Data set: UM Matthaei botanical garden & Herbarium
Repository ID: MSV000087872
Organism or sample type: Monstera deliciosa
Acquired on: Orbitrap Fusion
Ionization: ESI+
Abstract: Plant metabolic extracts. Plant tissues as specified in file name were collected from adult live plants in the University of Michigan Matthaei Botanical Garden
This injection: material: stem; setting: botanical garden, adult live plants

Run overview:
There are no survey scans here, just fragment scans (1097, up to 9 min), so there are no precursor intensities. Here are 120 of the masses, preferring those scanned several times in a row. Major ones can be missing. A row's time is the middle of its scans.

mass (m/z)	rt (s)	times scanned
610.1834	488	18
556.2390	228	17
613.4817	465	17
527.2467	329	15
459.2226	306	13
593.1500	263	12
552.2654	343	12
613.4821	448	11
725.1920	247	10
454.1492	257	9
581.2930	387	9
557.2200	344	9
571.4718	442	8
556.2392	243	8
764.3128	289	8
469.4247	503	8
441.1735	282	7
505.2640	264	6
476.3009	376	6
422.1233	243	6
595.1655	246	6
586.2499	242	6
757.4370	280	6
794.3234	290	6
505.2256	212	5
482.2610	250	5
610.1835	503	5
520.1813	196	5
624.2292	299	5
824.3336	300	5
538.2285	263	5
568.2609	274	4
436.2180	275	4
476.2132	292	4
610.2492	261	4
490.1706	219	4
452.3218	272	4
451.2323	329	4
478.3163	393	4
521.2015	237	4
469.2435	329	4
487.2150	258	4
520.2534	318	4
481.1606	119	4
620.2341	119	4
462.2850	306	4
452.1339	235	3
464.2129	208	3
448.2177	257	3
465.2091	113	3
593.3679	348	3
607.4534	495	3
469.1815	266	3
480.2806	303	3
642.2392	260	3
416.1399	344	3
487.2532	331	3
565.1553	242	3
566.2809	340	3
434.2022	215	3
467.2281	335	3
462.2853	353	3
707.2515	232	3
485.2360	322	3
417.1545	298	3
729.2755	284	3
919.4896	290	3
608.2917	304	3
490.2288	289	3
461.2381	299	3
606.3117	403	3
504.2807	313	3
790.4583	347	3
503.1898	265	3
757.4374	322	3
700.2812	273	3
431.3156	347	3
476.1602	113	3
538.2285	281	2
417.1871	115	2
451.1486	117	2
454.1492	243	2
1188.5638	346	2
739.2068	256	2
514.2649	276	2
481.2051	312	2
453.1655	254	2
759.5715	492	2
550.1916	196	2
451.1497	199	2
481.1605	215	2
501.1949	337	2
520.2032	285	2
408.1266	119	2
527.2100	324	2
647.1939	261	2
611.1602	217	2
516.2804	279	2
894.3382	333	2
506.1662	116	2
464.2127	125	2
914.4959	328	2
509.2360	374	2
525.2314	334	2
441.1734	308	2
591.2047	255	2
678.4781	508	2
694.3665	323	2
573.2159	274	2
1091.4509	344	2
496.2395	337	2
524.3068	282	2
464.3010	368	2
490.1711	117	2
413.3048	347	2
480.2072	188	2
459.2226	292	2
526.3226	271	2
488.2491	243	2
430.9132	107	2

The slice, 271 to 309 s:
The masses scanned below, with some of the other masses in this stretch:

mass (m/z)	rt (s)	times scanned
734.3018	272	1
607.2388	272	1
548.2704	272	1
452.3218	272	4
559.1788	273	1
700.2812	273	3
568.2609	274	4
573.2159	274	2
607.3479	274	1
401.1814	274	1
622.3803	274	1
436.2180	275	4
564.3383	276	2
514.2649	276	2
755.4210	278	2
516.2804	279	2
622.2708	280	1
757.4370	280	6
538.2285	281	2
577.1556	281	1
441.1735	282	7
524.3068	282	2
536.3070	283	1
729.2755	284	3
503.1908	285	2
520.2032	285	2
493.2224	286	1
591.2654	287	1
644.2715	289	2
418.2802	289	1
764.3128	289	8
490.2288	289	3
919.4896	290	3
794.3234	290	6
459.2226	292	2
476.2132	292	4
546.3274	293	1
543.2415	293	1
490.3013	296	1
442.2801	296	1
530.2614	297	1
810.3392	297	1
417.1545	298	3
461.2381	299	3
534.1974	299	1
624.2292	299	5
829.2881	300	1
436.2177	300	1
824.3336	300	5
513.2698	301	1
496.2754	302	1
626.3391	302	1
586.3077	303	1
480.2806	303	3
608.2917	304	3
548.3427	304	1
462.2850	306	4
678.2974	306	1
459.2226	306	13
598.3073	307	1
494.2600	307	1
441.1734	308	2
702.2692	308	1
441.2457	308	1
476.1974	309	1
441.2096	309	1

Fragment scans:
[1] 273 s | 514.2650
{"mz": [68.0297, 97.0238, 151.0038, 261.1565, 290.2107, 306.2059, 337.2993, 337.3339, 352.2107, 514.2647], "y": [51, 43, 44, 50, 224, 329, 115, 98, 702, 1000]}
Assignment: Best ion formula, uncertain: C23H41NNaO10+. This ion alone may not settle the call. Confidence 0.66.
Fragment ions:
- 514.2647 = precursor
- 306.2059 = C18H28NO3+
- 290.2107 = C18H28NO2+

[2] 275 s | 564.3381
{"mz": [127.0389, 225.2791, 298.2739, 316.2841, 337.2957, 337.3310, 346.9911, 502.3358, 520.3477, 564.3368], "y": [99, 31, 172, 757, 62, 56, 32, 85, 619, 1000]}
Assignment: Best ion formula, uncertain: C27H50NO11+. Confidence 0.57.
Fragment ions:
- 564.3368 = precursor
- 520.3477 = C26H50NO9+ loss of CO2
- 502.3358 = C26H48NO8+ loss of CH2O3
- 316.2841 = C18H38NO3+
- 298.2739 = C18H36NO2+
- 127.0389 = C6H7O3+

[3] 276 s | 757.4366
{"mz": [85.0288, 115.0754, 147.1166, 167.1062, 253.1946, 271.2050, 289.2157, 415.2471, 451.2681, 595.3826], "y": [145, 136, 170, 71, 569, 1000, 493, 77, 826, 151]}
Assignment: Likely formula C39H64O14 ([M+H]+, ion C39H65O14+). Confidence 0.96. Likely class: Steroids and steroid derivatives.
Fragment ions:
- 595.3826 = C33H55O9+
- 451.2681 = C25H39O7+
- 415.2471 = C25H35O5+
- 289.2157 = C19H29O2+
- 271.2050 = C19H27O+
- 253.1946 = C19H25+
- 167.1062 = C10H15O2+
- 147.1166 = C11H15+
- 115.0754 = C6H11O2+
- 85.0288 = C4H5O2+

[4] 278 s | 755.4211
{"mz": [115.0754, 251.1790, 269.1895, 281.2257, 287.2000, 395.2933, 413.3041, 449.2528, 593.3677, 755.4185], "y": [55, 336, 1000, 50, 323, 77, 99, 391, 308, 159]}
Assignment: Composition C39H63O14+; not identified further. Confidence 0.99. Likely class: Steroids and steroid derivatives.
Fragment ions:
- 755.4185 = precursor
- 593.3677 = C33H53O9+
- 449.2528 = C25H37O7+
- 413.3041 = C27H41O3+
- 395.2933 = C27H39O2+
- 287.2000 = C19H27O2+
- 281.2257 = C21H29+
- 269.1895 = C19H25O+
- 251.1790 = C19H23+
- 115.0754 = C6H11O2+

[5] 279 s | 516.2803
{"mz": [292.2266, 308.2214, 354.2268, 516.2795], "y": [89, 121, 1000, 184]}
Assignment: Composition C25H42NO10+; not identified further. Confidence 0.98.
Fragment ions:
- 516.2795 = precursor
- 354.2268 = C19H32NO5+
- 308.2214 = C18H30NO3+
- 292.2266 = C18H30NO2+

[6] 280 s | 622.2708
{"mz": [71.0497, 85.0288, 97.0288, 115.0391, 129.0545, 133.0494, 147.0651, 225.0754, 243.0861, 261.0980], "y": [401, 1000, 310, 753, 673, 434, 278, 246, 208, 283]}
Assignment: Likely formula C27H40O15 ([M+NH4]+, ion C27H44NO15+). Confidence 0.82.
Fragment ions:
- 243.0861 = C11H15O6+
- 225.0754 = C11H13O5+
- 147.0651 = C6H11O4+
- 133.0494 = C5H9O4+
- 129.0545 = C6H9O3+
- 115.0391 = C5H7O3+
- 97.0288 = C5H5O2+
- 85.0288 = C4H5O2+
- 71.0497 = C4H7O+

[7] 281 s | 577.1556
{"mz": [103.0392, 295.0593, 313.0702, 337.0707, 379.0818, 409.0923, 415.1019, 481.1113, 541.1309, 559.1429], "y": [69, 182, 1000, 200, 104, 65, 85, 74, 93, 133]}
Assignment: Composition C27H29O14+; not identified further. Confidence 1.00.
Fragment ions:
- 559.1429 = C27H27O13+ loss of H2O
- 481.1113 = C25H21O10+
- 415.1019 = C21H19O9+
- 409.0923 = C22H17O8+
- 379.0818 = C21H15O7+
- 337.0707 = C19H13O6+
- 313.0702 = C17H13O6+
- 295.0593 = C17H11O5+
- 103.0392 = C4H7O3+

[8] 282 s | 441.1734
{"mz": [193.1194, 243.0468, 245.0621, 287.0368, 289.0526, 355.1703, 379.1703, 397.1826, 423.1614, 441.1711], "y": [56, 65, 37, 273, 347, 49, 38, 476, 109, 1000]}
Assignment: Likely formula C19H30O10 ([M+Na]+, ion C19H30NaO10+). Confidence 0.98.
Fragment ions:
- 441.1711 = precursor
- 423.1614 = C19H28NaO9+ loss of H2O
- 397.1826 = C18H30NaO8+ loss of CO2
- 289.0526 = C9H14NaO9+
- 287.0368 = C9H12NaO9+
- 245.0621 = C8H14NaO7+
- 243.0468 = C8H12NaO7+
- 193.1194 = C10H18NaO2+
Candidates for C19H30O10 [M+Na]+, with the chance of each:
- CC(C)C1=CC(OC2OC(COC(=O)CC(=O)O)C(O)C(O)C2O)C(C)(O)CC1 (17%)
- C=CC(C)(O)CCC=C(C)COC1OC(COC(=O)CC(=O)O)C(O)C(O)C1O (in silico) (5%)
- none of these (78%)

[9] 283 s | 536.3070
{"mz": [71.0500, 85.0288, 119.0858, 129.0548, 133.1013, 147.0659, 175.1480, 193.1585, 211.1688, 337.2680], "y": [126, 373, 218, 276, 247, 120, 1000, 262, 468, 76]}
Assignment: Likely formula C25H42O11 ([M+NH4]+, ion C25H46NO11+). Confidence 0.99.
Fragment ions:
- 211.1688 = C13H23O2+
- 193.1585 = C13H21O+
- 175.1480 = C13H19+
- 147.0659 = C6H11O4+
- 133.1013 = C10H13+
- 129.0548 = C6H9O3+
- 119.0858 = C9H11+
- 85.0288 = C4H5O2+
- 71.0500 = C4H7O+

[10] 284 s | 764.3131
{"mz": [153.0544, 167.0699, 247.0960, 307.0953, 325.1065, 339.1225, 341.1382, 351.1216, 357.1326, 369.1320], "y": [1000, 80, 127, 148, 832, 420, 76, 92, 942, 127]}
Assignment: Likely formula C37H46O16 ([M+NH4]+, ion C37H50NO16+). Confidence 0.98. Likely class: 2-arylbenzofuran flavonoids.
Fragment ions:
- 369.1320 = C21H21O6+
- 357.1326 = C20H21O6+
- 351.1216 = C21H19O5+
- 341.1382 = C20H21O5+
- 339.1225 = C20H19O5+
- 325.1065 = C19H17O5+
- 307.0953 = C19H15O4+
- 247.0960 = C14H15O4+
- 167.0699 = C9H11O3+
- 153.0544 = C8H9O3+
Candidates for C37H46O16 [M+NH4]+, with the chance of each:
- COc1cc(C(O)C(CO)Oc2c(OC)cc(C3Oc4c(OC)cc(C=CCO)cc4C3COC3OC(CO)C(O)C(O)C3O)cc2OC)ccc1O (13%)
- COc1cc(C(O)C(CO)Oc2c(OC)cc(C3Oc4c(OC)cc(C=CCO)cc4C3CO)cc2OC)ccc1OC1OC(CO)C(O)C(O)C1O (in silico) (3%)
- none of these (84%)

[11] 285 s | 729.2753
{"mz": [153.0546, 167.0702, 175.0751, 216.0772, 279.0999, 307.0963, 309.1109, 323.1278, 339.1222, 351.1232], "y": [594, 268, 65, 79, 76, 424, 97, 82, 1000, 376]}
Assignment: Composition C37H45O15+; not identified further. Confidence 0.92.
Fragment ions:
- 351.1232 = C21H19O5+
- 339.1222 = C20H19O5+
- 323.1278 = C20H19O4+
- 309.1109 = C19H17O4+
- 307.0963 = C19H15O4+
- 175.0751 = C11H11O2+
- 167.0702 = C9H11O3+
- 153.0546 = C8H9O3+

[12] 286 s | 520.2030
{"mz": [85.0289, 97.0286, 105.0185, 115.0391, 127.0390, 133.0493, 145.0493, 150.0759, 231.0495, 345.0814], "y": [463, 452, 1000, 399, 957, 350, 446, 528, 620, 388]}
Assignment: Composition C22H34NO13+; not identified further. Confidence 0.99. Likely class: Organooxygen compounds.
Fragment ions:
- 345.0814 = C14H17O10+
- 231.0495 = C9H11O7+
- 150.0759 = C5H12NO4+
- 145.0493 = C6H9O4+
- 133.0493 = C5H9O4+
- 127.0390 = C6H7O3+
- 115.0391 = C5H7O3+
- 105.0185 = C3H5O4+
- 97.0286 = C5H5O2+
- 85.0289 = C4H5O2+

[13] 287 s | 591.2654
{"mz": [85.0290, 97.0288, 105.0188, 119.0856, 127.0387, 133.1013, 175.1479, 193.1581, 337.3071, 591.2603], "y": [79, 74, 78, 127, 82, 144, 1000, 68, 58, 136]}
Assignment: Best ion formula, uncertain: C27H43O14+. Confidence 0.80.
Fragment ions:
- 591.2603 = precursor
- 193.1581 = C13H21O+
- 175.1479 = C13H19+
- 133.1013 = C10H13+
- 127.0387 = C6H7O3+
- 119.0856 = C9H11+
- 105.0188 = C3H5O4+
- 97.0288 = C5H5O2+
- 85.0290 = C4H5O2+

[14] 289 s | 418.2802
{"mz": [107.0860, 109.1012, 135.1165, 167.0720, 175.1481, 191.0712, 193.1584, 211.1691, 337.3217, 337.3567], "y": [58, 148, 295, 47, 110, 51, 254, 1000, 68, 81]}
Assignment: Likely formula C21H36O7 ([M+NH4]+, ion C21H40NO7+). Confidence 0.85.
Fragment ions:
- 211.1691 = C13H23O2+
- 193.1584 = C13H21O+
- 191.0712 = C11H11O3+
- 175.1481 = C13H19+
- 135.1165 = C10H15+
- 109.1012 = C8H13+
- 107.0860 = C8H11+

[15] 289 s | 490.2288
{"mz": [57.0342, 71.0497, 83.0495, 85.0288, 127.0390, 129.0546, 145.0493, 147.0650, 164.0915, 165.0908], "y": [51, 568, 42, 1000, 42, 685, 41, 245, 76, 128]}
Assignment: Tentatively Eugenol rutinoside, C=CCc1ccc(OC2OC(COC3OC(C)C(O)C(O)C3O)C(O)C(O)C2O)c(OC)c1 or a related isomer (C22H32O11, [M+NH4]+). Confidence 0.52.
Fragment ions:
- 165.0908 = C10H13O2+
- 164.0915 = C6H14NO4+
- 147.0650 = C6H11O4+
- 145.0493 = C6H9O4+
- 129.0546 = C6H9O3+
- 127.0390 = C6H7O3+
- 85.0288 = C4H5O2+
- 83.0495 = C5H7O+
- 71.0497 = C4H7O+
- 57.0342 = C3H5O+
Candidates for C22H32O11 [M+NH4]+, with the chance of each:
- Eugenol rutinoside, C=CCc1ccc(OC2OC(COC3OC(C)C(O)C(O)C3O)C(O)C(O)C2O)c(OC)c1 (35%)
- none of these (65%)

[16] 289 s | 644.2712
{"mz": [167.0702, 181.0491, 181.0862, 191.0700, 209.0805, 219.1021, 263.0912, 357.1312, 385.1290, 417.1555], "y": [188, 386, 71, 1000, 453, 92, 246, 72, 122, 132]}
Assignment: Likely formula C33H38O12 ([M+NH4]+, ion C33H42NO12+). Confidence 0.74.
Fragment ions:
- 417.1555 = C22H25O8+
- 385.1290 = C21H21O7+
- 263.0912 = C14H15O5+
- 219.1021 = C13H15O3+
- 209.0805 = C11H13O4+
- 191.0700 = C11H11O3+
- 181.0862 = C10H13O3+
- 181.0491 = C9H9O4+
- 167.0702 = C9H11O3+

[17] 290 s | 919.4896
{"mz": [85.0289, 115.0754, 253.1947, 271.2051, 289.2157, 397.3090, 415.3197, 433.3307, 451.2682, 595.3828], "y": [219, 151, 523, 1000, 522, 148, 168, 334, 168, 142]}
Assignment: Composition C45H75O19+; not identified further. Confidence 0.99. Likely class: Steroids and steroid derivatives.
Fragment ions:
- 595.3828 = C33H55O9+
- 451.2682 = C25H39O7+
- 433.3307 = C27H45O4+
- 415.3197 = C27H43O3+
- 397.3090 = C27H41O2+
- 289.2157 = C19H29O2+
- 271.2051 = C19H27O+
- 253.1947 = C19H25+
- 115.0754 = C6H11O2+
- 85.0289 = C4H5O2+
Candidates for C45H74O19 [M+H]+, with the chance of each:
- CC(CCC1(O)OC2CC3C4CC=C5CC(OC6OC(CO)C(OC7OC(CO)C(O)C(O)C7O)C(O)C6O)CCC5(C)C4CCC3(C)C2C1C)COC1OC(CO)C(O)C(O)C1O (4%)
- Melongoside O, CC(CCC1(O)OC2CC3C4CC=C5CC(OC6OC(CO)C(O)C(OC7OC(CO)C(O)C(O)C7O)C6O)CCC5(C)C4CCC3(C)C2C1C)COC1OC(CO)C(O)C(O)C1O (4%)
- CC(CCC1(O)OC2CC3C4CC=C5CC(OC6OC(CO)C(O)C(O)C6OC6OC(CO)C(O)C(O)C6O)CCC5(C)C4CCC3(C)C2C1C)COC1OC(CO)C(O)C(O)C1O (3%)
- none of these (89%)

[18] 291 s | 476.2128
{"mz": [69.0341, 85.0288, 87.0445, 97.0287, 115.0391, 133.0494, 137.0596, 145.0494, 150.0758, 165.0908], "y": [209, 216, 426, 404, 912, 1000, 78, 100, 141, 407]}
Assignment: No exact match. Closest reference: a known compound, CC(C)=CCc1cc(OC2OC(COC3OCC(O)(CO)C3O)C(O)C(O)C2O)ccc1O ([M+NH4]+ 490.2283), shifted by -14.0157 (-CH2). So [M+NH4]+ of C21H30O11. Suggests one CH2 fewer (demethylated form or lower homolog). Treat the relationship as a lead only.
Fragment ions:
- 165.0908 = C10H13O2+
- 150.0758 = C5H12NO4+
- 145.0494 = C6H9O4+
- 133.0494 = C5H9O4+
- 115.0391 = C5H7O3+
- 97.0287 = C5H5O2+
- 87.0445 = C4H7O2+
- 85.0288 = C4H5O2+
- 69.0341 = C4H5O+

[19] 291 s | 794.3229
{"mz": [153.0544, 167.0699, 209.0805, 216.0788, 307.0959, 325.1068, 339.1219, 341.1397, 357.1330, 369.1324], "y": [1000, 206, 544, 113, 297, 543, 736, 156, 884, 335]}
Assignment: Tentatively COc1cc(C(O)C(CO)Oc2c(OC)cc(C3OC(c4cc(OC)c(O)c(OC)c4)C4COCC34)cc2OC)ccc1OC1OC(CO)C(O)C(O)C1O or a related isomer (C38H48O17, [M+NH4]+). Confidence 0.51.
Fragment ions:
- 369.1324 = C21H21O6+
- 357.1330 = C20H21O6+
- 341.1397 = C20H21O5+
- 339.1219 = C20H19O5+
- 325.1068 = C19H17O5+
- 307.0959 = C19H15O4+
- 216.0788 = C13H12O3+•
- 209.0805 = C11H13O4+
- 167.0699 = C9H11O3+
- 153.0544 = C8H9O3+

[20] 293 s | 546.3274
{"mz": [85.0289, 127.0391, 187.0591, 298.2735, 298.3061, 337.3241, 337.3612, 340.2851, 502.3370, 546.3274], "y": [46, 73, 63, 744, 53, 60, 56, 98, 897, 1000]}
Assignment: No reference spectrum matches. Tentative formulas, best first: C27H48NO10+, score 0.68. Assuming C27H48NO10+: assigned product ions: 502.3370 C26H48NO8+, 340.2851 C20H38NO3+, 298.2735 C18H36NO2+, 187.0591 C8H11O5+, 127.0391 C6H7O3+, 85.0289 C4H5O2+. Precursor loses CO2 to 502.3370.

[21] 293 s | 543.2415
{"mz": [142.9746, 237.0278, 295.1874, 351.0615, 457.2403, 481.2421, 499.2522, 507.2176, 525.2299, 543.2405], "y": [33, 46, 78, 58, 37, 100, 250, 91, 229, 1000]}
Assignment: Best ion formula, uncertain: C24H40NaO12+. This ion alone may not settle the call. Confidence 0.82.
Fragment ions:
- 543.2405 = precursor
- 525.2299 = C24H38NaO11+ loss of H2O
- 499.2522 = C23H40NaO10+ loss of CO2
- 481.2421 = C23H38NaO9+ loss of CH2O3
- 457.2403 = C21H38NaO9+ loss of C3H2O3
- 295.1874 = C15H28NaO4+

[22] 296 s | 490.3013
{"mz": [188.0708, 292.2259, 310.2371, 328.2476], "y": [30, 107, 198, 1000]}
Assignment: Composition C24H44NO9+; not identified further. Confidence 0.98.
Fragment ions:
- 328.2476 = C18H34NO4+
- 310.2371 = C18H32NO3+
- 292.2259 = C18H30NO2+

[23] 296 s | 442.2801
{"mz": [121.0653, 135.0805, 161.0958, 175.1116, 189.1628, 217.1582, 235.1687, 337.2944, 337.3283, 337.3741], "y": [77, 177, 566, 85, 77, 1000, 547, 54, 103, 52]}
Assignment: Likely formula C23H36O7 ([M+NH4]+, ion C23H40NO7+). Confidence 0.70.
Fragment ions:
- 235.1687 = C15H23O2+
- 217.1582 = C15H21O+
- 189.1628 = C14H21+
- 175.1116 = C12H15O+
- 161.0958 = C11H13O+
- 135.0805 = C9H11O+
- 121.0653 = C8H9O+

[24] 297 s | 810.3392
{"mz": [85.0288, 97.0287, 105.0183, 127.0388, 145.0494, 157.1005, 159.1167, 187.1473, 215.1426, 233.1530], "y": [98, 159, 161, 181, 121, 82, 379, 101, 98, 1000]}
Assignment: Best ion formula, uncertain: C35H56NO20+. Confidence 0.79.
Fragment ions:
- 233.1530 = C15H21O2+
- 215.1426 = C15H19O+
- 187.1473 = C14H19+
- 159.1167 = C12H15+
- 157.1005 = C12H13+
- 145.0494 = C6H9O4+
- 127.0388 = C6H7O3+
- 105.0183 = C3H5O4+
- 97.0287 = C5H5O2+
- 85.0288 = C4H5O2+

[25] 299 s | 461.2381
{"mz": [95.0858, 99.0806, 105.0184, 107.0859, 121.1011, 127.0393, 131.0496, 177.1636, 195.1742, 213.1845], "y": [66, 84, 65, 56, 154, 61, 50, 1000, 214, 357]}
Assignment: Composition C22H37O10+; not identified further. Confidence 1.00.
Fragment ions:
- 213.1845 = C13H25O2+
- 195.1742 = C13H23O+
- 177.1636 = C13H21+
- 131.0496 = C9H7O+
- 127.0393 = C6H7O3+
- 121.1011 = C9H13+
- 107.0859 = C8H11+
- 105.0184 = C3H5O4+
- 99.0806 = C6H11O+
- 95.0858 = C7H11+

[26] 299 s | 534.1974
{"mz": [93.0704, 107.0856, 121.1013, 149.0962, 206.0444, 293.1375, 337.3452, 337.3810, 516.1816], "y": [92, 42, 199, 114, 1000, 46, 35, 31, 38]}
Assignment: Best ion formula, uncertain: C26H32NO11+. Confidence 0.89.
Fragment ions:
- 293.1375 = C16H21O5+
- 206.0444 = C10H8NO4+
- 149.0962 = C10H13O+
- 121.1013 = C9H13+
- 107.0856 = C8H11+
- 93.0704 = C7H9+

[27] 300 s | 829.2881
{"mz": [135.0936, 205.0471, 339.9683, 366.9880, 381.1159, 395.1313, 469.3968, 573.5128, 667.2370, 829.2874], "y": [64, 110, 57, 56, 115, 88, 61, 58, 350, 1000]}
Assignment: Likely formula C39H50O18 ([M+Na]+, ion C39H50NaO18+). Confidence 0.90. Likely class: Lignan glycosides. This scan alone may not settle the call.
Fragment ions:
- 829.2874 = precursor
- 667.2370 = C33H40NaO13+
- 395.1313 = C17H24NaO9+
- 381.1159 = C16H22NaO9+
- 205.0471 = C9H10NaO4+
Candidates for C39H50O18 [M+Na]+, with the chance of each:
- COc1cc(C(OC2OC(CO)C(O)C(O)C2O)C(CO)Oc2c(OC)cc(C3OCC4C(c5cc(OC)c(O)c(OC)c5)OCC34)cc2OC)cc(OC)c1O (in silico) (10%)
- none of these (90%)

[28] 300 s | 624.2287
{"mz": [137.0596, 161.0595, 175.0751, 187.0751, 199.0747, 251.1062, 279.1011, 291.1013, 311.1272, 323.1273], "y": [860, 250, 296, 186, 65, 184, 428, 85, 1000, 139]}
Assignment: Likely formula C29H34O14 ([M+NH4]+, ion C29H38NO14+). Confidence 0.91. Likely class: 2-arylbenzofuran flavonoids.
Fragment ions:
- 323.1273 = C20H19O4+
- 311.1272 = C19H19O4+
- 291.1013 = C19H15O3+
- 279.1011 = C18H15O3+
- 251.1062 = C17H15O2+
- 199.0747 = C13H11O2+
- 187.0751 = C12H11O2+
- 175.0751 = C11H11O2+
- 161.0595 = C10H9O2+
- 137.0596 = C8H9O2+
Candidates for C29H34O14 [M+NH4]+, with the chance of each:
- COc1cc(C2Oc3c(OC)cc(C=CCOC4OC(COC(=O)CC(=O)O)C(O)C(O)C4O)cc3C2CO)ccc1O (in silico) (10%)
- none of these (90%)

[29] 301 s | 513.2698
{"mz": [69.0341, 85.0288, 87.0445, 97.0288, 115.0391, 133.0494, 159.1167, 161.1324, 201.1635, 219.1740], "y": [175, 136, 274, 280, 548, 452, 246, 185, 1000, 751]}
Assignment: Best ion formula, uncertain: C26H41O10+. Confidence 0.65.
Fragment ions:
- 219.1740 = C15H23O+
- 201.1635 = C15H21+
- 161.1324 = C12H17+
- 159.1167 = C12H15+
- 133.0494 = C5H9O4+
- 115.0391 = C5H7O3+
- 97.0288 = C5H5O2+
- 87.0445 = C4H7O2+
- 85.0288 = C4H5O2+
- 69.0341 = C4H5O+

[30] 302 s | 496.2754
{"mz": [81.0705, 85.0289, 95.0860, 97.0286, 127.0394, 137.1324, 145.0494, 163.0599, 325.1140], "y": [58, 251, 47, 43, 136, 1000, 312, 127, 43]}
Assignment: Tentatively Jasminoside N, CC(C)=CCCC(C)=CCOC1OC(COC2OC(CO)C(O)C(O)C2O)C(O)C(O)C1O or a related isomer (C22H38O11, [M+NH4]+). Confidence 0.50.
Fragment ions:
- 325.1140 = C12H21O10+
- 163.0599 = C6H11O5+
- 145.0494 = C6H9O4+
- 137.1324 = C10H17+
- 127.0394 = C6H7O3+
- 97.0286 = C5H5O2+
- 95.0860 = C7H11+
- 85.0289 = C4H5O2+
- 81.0705 = C6H9+
Candidates for C22H38O11 [M+NH4]+, with the chance of each:
- Jasminoside N, CC(C)=CCCC(C)=CCOC1OC(COC2OC(CO)C(O)C(O)C2O)C(O)C(O)C1O (12%)
- C=CC(C)(CCC=C(C)C)OC1OC(CO)C(OC2OC(CO)C(O)C(O)C2O)C(O)C1O (9%)
- CC(C)=CCCC(C)=CCOC1OC(CO)C(OC2OC(CO)C(O)C(O)C2O)C(O)C1O (6%)
- C=CC(C)(CCC=C(C)C)OC1OC(COC2OC(CO)C(O)C(O)C2O)C(O)C(O)C1O (in silico) (3%)
- none of these (70%)

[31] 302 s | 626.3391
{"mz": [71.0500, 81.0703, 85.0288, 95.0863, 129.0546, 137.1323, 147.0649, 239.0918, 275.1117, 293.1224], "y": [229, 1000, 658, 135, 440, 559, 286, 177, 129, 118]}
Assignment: Likely formula C28H48O14 ([M+NH4]+, ion C28H52NO14+). Confidence 0.99.
Fragment ions:
- 293.1224 = C12H21O8+
- 275.1117 = C12H19O7+
- 239.0918 = C12H15O5+
- 147.0649 = C6H11O4+
- 137.1323 = C10H17+
- 129.0546 = C6H9O3+
- 95.0863 = C7H11+
- 85.0288 = C4H5O2+
- 81.0703 = C6H9+
- 71.0500 = C4H7O+

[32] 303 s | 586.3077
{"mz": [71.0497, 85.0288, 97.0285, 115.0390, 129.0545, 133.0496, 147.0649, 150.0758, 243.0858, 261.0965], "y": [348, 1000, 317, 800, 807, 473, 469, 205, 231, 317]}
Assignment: Composition C25H48NO14+; not identified further. Confidence 0.99.
Fragment ions:
- 261.0965 = C11H17O7+
- 243.0858 = C11H15O6+
- 150.0758 = C5H12NO4+
- 147.0649 = C6H11O4+
- 133.0496 = C5H9O4+
- 129.0545 = C6H9O3+
- 115.0390 = C5H7O3+
- 97.0285 = C5H5O2+
- 85.0288 = C4H5O2+
- 71.0497 = C4H7O+

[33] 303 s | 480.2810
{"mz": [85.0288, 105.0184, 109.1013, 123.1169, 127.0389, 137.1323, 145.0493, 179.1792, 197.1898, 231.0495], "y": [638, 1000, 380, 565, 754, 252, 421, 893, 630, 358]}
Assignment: Likely formula C22H38O10 ([M+NH4]+, ion C22H42NO10+). Confidence 0.99.
Fragment ions:
- 231.0495 = C9H11O7+
- 197.1898 = C13H25O+
- 179.1792 = C13H23+
- 145.0493 = C6H9O4+
- 137.1323 = C10H17+
- 127.0389 = C6H7O3+
- 123.1169 = C9H15+
- 109.1013 = C8H13+
- 105.0184 = C3H5O4+
- 85.0288 = C4H5O2+

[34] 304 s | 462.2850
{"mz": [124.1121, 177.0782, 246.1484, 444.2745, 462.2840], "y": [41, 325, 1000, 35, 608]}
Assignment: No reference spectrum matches. Tentative formulas, best first: C26H40NO6+, score 0.88. If right, neutral C26H39NO6, [M+H]+. Assuming C26H40NO6+: fragments: 246.1484 C15H20NO2+, 124.1121 C8H14N+.

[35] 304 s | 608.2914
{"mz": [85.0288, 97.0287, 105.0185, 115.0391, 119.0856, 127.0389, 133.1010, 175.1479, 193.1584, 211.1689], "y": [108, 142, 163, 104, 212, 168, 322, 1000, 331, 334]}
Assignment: Likely formula C27H42O14 ([M+NH4]+, ion C27H46NO14+). Confidence 0.99.
Fragment ions:
- 211.1689 = C13H23O2+
- 193.1584 = C13H21O+
- 175.1479 = C13H19+
- 133.1010 = C10H13+
- 127.0389 = C6H7O3+
- 119.0856 = C9H11+
- 115.0391 = C5H7O3+
- 105.0185 = C3H5O4+
- 97.0287 = C5H5O2+
- 85.0288 = C4H5O2+

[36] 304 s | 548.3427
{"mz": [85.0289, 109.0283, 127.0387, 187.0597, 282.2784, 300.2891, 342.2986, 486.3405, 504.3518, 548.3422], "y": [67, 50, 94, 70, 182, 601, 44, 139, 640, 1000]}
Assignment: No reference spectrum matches. Tentative formulas, best first: C27H50NO10+, score 0.80. Assuming C27H50NO10+: assigned product ions: 504.3518 C26H50NO8+, 486.3405 C26H48NO7+, 342.2986 C20H40NO3+, 300.2891 C18H38NO2+, 282.2784 C18H36NO+, 187.0597 C8H11O5+, 127.0387 C6H7O3+, 109.0283 C6H5O2+, 85.0289 C4H5O2+. Precursor loses CO2 to 504.3518.

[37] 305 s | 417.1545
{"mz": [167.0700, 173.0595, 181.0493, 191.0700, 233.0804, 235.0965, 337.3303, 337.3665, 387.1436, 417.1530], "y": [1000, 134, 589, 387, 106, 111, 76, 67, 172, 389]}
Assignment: Composition C22H25O8+; not identified further. Confidence 1.00. Likely class: Furanoid lignans.
Fragment ions:
- 417.1530 = precursor
- 387.1436 = C21H23O7+ loss of CH2O
- 235.0965 = C13H15O4+
- 233.0804 = C13H13O4+
- 191.0700 = C11H11O3+
- 181.0493 = C9H9O4+
- 173.0595 = C11H9O2+
- 167.0700 = C9H11O3+

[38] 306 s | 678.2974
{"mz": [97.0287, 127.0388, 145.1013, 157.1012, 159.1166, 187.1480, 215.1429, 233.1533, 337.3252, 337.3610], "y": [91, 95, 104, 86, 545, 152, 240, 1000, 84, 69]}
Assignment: Best ion formula, uncertain: C30H48NO16+. Confidence 0.79.
Fragment ions:
- 233.1533 = C15H21O2+
- 215.1429 = C15H19O+
- 187.1480 = C14H19+
- 159.1166 = C12H15+
- 157.1012 = C12H13+
- 145.1013 = C11H13+
- 127.0388 = C6H7O3+
- 97.0287 = C5H5O2+

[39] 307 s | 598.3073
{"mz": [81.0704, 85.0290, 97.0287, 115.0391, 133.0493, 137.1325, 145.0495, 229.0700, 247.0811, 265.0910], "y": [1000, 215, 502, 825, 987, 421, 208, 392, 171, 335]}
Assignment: Likely formula C26H44O14 ([M+NH4]+, ion C26H48NO14+). Confidence 1.00. Likely class: Prenol lipids.
Fragment ions:
- 265.0910 = C10H17O8+
- 247.0811 = C10H15O7+
- 229.0700 = C10H13O6+
- 145.0495 = C6H9O4+
- 137.1325 = C10H17+
- 133.0493 = C5H9O4+
- 115.0391 = C5H7O3+
- 97.0287 = C5H5O2+
- 85.0290 = C4H5O2+
- 81.0704 = C6H9+

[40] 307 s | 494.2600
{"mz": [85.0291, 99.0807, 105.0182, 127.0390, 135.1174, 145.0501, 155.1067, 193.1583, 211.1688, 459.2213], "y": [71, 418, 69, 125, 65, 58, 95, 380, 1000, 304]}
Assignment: Likely formula C22H36O11 ([M+NH4]+, ion C22H40NO11+). Confidence 0.92.
Fragment ions:
- 459.2213 = C22H35O10+ loss of H2O + NH3
- 211.1688 = C13H23O2+
- 193.1583 = C13H21O+
- 155.1067 = C9H15O2+
- 145.0501 = C6H9O4+
- 135.1174 = C10H15+
- 127.0390 = C6H7O3+
- 105.0182 = C3H5O4+
- 99.0807 = C6H11O+
- 85.0291 = C4H5O2+

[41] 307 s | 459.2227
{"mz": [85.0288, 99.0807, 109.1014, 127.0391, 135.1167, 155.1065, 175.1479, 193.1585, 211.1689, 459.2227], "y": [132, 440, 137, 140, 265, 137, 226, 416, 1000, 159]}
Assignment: Appears at about the same time as scan 40, and together they fit one molecule, C22H36O11, as [M+NH4]+ there and [M+H-H2O]+ here. So this ion is probably C22H35O10+.
Fragment ions:
- 459.2227 = precursor
- 211.1689 = C13H23O2+
- 193.1585 = C13H21O+
- 175.1479 = C13H19+
- 155.1065 = C9H15O2+
- 135.1167 = C10H15+
- 127.0391 = C6H7O3+
- 109.1014 = C8H13+
- 99.0807 = C6H11O+
- 85.0288 = C4H5O2+

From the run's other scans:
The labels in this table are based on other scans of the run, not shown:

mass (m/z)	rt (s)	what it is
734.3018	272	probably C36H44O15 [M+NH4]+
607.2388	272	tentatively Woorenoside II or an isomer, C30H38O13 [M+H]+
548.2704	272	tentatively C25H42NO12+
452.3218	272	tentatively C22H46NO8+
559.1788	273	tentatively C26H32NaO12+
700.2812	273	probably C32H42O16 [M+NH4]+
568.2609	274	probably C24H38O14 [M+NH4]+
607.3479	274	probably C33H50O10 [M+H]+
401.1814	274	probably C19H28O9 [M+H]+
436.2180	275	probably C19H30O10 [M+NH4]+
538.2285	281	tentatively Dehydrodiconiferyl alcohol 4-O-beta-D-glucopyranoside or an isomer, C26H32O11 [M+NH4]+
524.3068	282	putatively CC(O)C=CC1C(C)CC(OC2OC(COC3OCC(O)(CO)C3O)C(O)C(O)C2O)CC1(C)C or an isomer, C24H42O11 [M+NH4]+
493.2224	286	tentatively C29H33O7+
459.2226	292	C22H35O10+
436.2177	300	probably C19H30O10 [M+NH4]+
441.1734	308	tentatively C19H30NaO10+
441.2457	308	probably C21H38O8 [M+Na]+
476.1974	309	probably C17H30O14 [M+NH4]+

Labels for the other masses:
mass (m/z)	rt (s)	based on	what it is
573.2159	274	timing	probably [M+Na]+ of the molecule that gives 568.2609 (C24H38O14)
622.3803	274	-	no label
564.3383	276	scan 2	tentatively C27H50NO11+
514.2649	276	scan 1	tentatively C23H41NNaO10+
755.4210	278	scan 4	C39H63O14+
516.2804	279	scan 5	C25H42NO10+
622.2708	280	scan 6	probably C27H40O15 [M+NH4]+
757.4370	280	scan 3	probably C39H64O14 [M+H]+
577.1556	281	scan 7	C27H29O14+
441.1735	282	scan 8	probably C19H30O10 [M+Na]+
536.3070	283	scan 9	probably C25H42O11 [M+NH4]+
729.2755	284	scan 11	C37H45O15+
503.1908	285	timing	probably [M+H-H2O]+ of the molecule that gives 538.2285 (C26H32O11)
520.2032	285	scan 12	C22H34NO13+
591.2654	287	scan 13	tentatively C27H43O14+
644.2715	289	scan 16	probably C33H38O12 [M+NH4]+
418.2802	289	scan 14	probably C21H36O7 [M+NH4]+
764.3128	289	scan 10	probably C37H46O16 [M+NH4]+
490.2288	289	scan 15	tentatively Eugenol rutinoside or an isomer, C22H32O11 [M+NH4]+
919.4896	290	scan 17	C45H75O19+
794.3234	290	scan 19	tentatively COc1cc(C(O)C(CO)Oc2c(OC)cc(C3OC(c4cc(OC)c(O)c(OC)c4)C4COCC34)cc2OC)ccc1OC1OC(CO)C(O)C(O)C1O or an isomer, C38H48O17 [M+NH4]+
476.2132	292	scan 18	probably C21H30O11 [M+NH4]+
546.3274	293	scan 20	no label
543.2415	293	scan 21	tentatively C24H40NaO12+
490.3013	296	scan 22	C24H44NO9+
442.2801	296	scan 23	probably C23H36O7 [M+NH4]+
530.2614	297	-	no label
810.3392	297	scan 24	tentatively C35H56NO20+
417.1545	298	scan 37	C22H25O8+
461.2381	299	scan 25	C22H37O10+
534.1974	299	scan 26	tentatively C26H32NO11+
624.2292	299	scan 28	probably C29H34O14 [M+NH4]+
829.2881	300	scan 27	probably C39H50O18 [M+Na]+
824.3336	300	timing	probably [M+NH4]+ of the molecule that gives 829.2881 (C39H50O18)
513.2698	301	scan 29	tentatively C26H41O10+
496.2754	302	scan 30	tentatively Jasminoside N or an isomer, C22H38O11 [M+NH4]+
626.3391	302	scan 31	probably C28H48O14 [M+NH4]+
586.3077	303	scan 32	C25H48NO14+
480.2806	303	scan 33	probably C22H38O10 [M+NH4]+
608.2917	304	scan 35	probably C27H42O14 [M+NH4]+
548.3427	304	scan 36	no label
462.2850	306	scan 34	no label
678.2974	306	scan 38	tentatively C30H48NO16+
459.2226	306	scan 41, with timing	probably [M+H-H2O]+ of the molecule that gives 494.2600 (C22H36O11)
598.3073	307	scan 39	probably C26H44O14 [M+NH4]+
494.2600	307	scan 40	probably C22H36O11 [M+NH4]+
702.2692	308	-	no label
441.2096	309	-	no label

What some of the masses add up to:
- At 274 s, 2 masses probably come from one molecule, C24H38O14: 568.2609 [M+NH4]+ and 573.2159 [M+Na]+.
- At 281 s, 2 masses probably come from one molecule, tentatively Dehydrodiconiferyl alcohol 4-O-beta-D-glucopyranoside or an isomer (C26H32O11): 538.2285 [M+NH4]+ and 503.1908 [M+H-H2O]+.
- At 300 s, 2 masses probably come from one molecule, C39H50O18: 829.2881 [M+Na]+ and 824.3336 [M+NH4]+.
- At 307 s, 2 masses probably come from one molecule, C22H36O11: 494.2600 [M+NH4]+ and 459.2226 [M+H-H2O]+.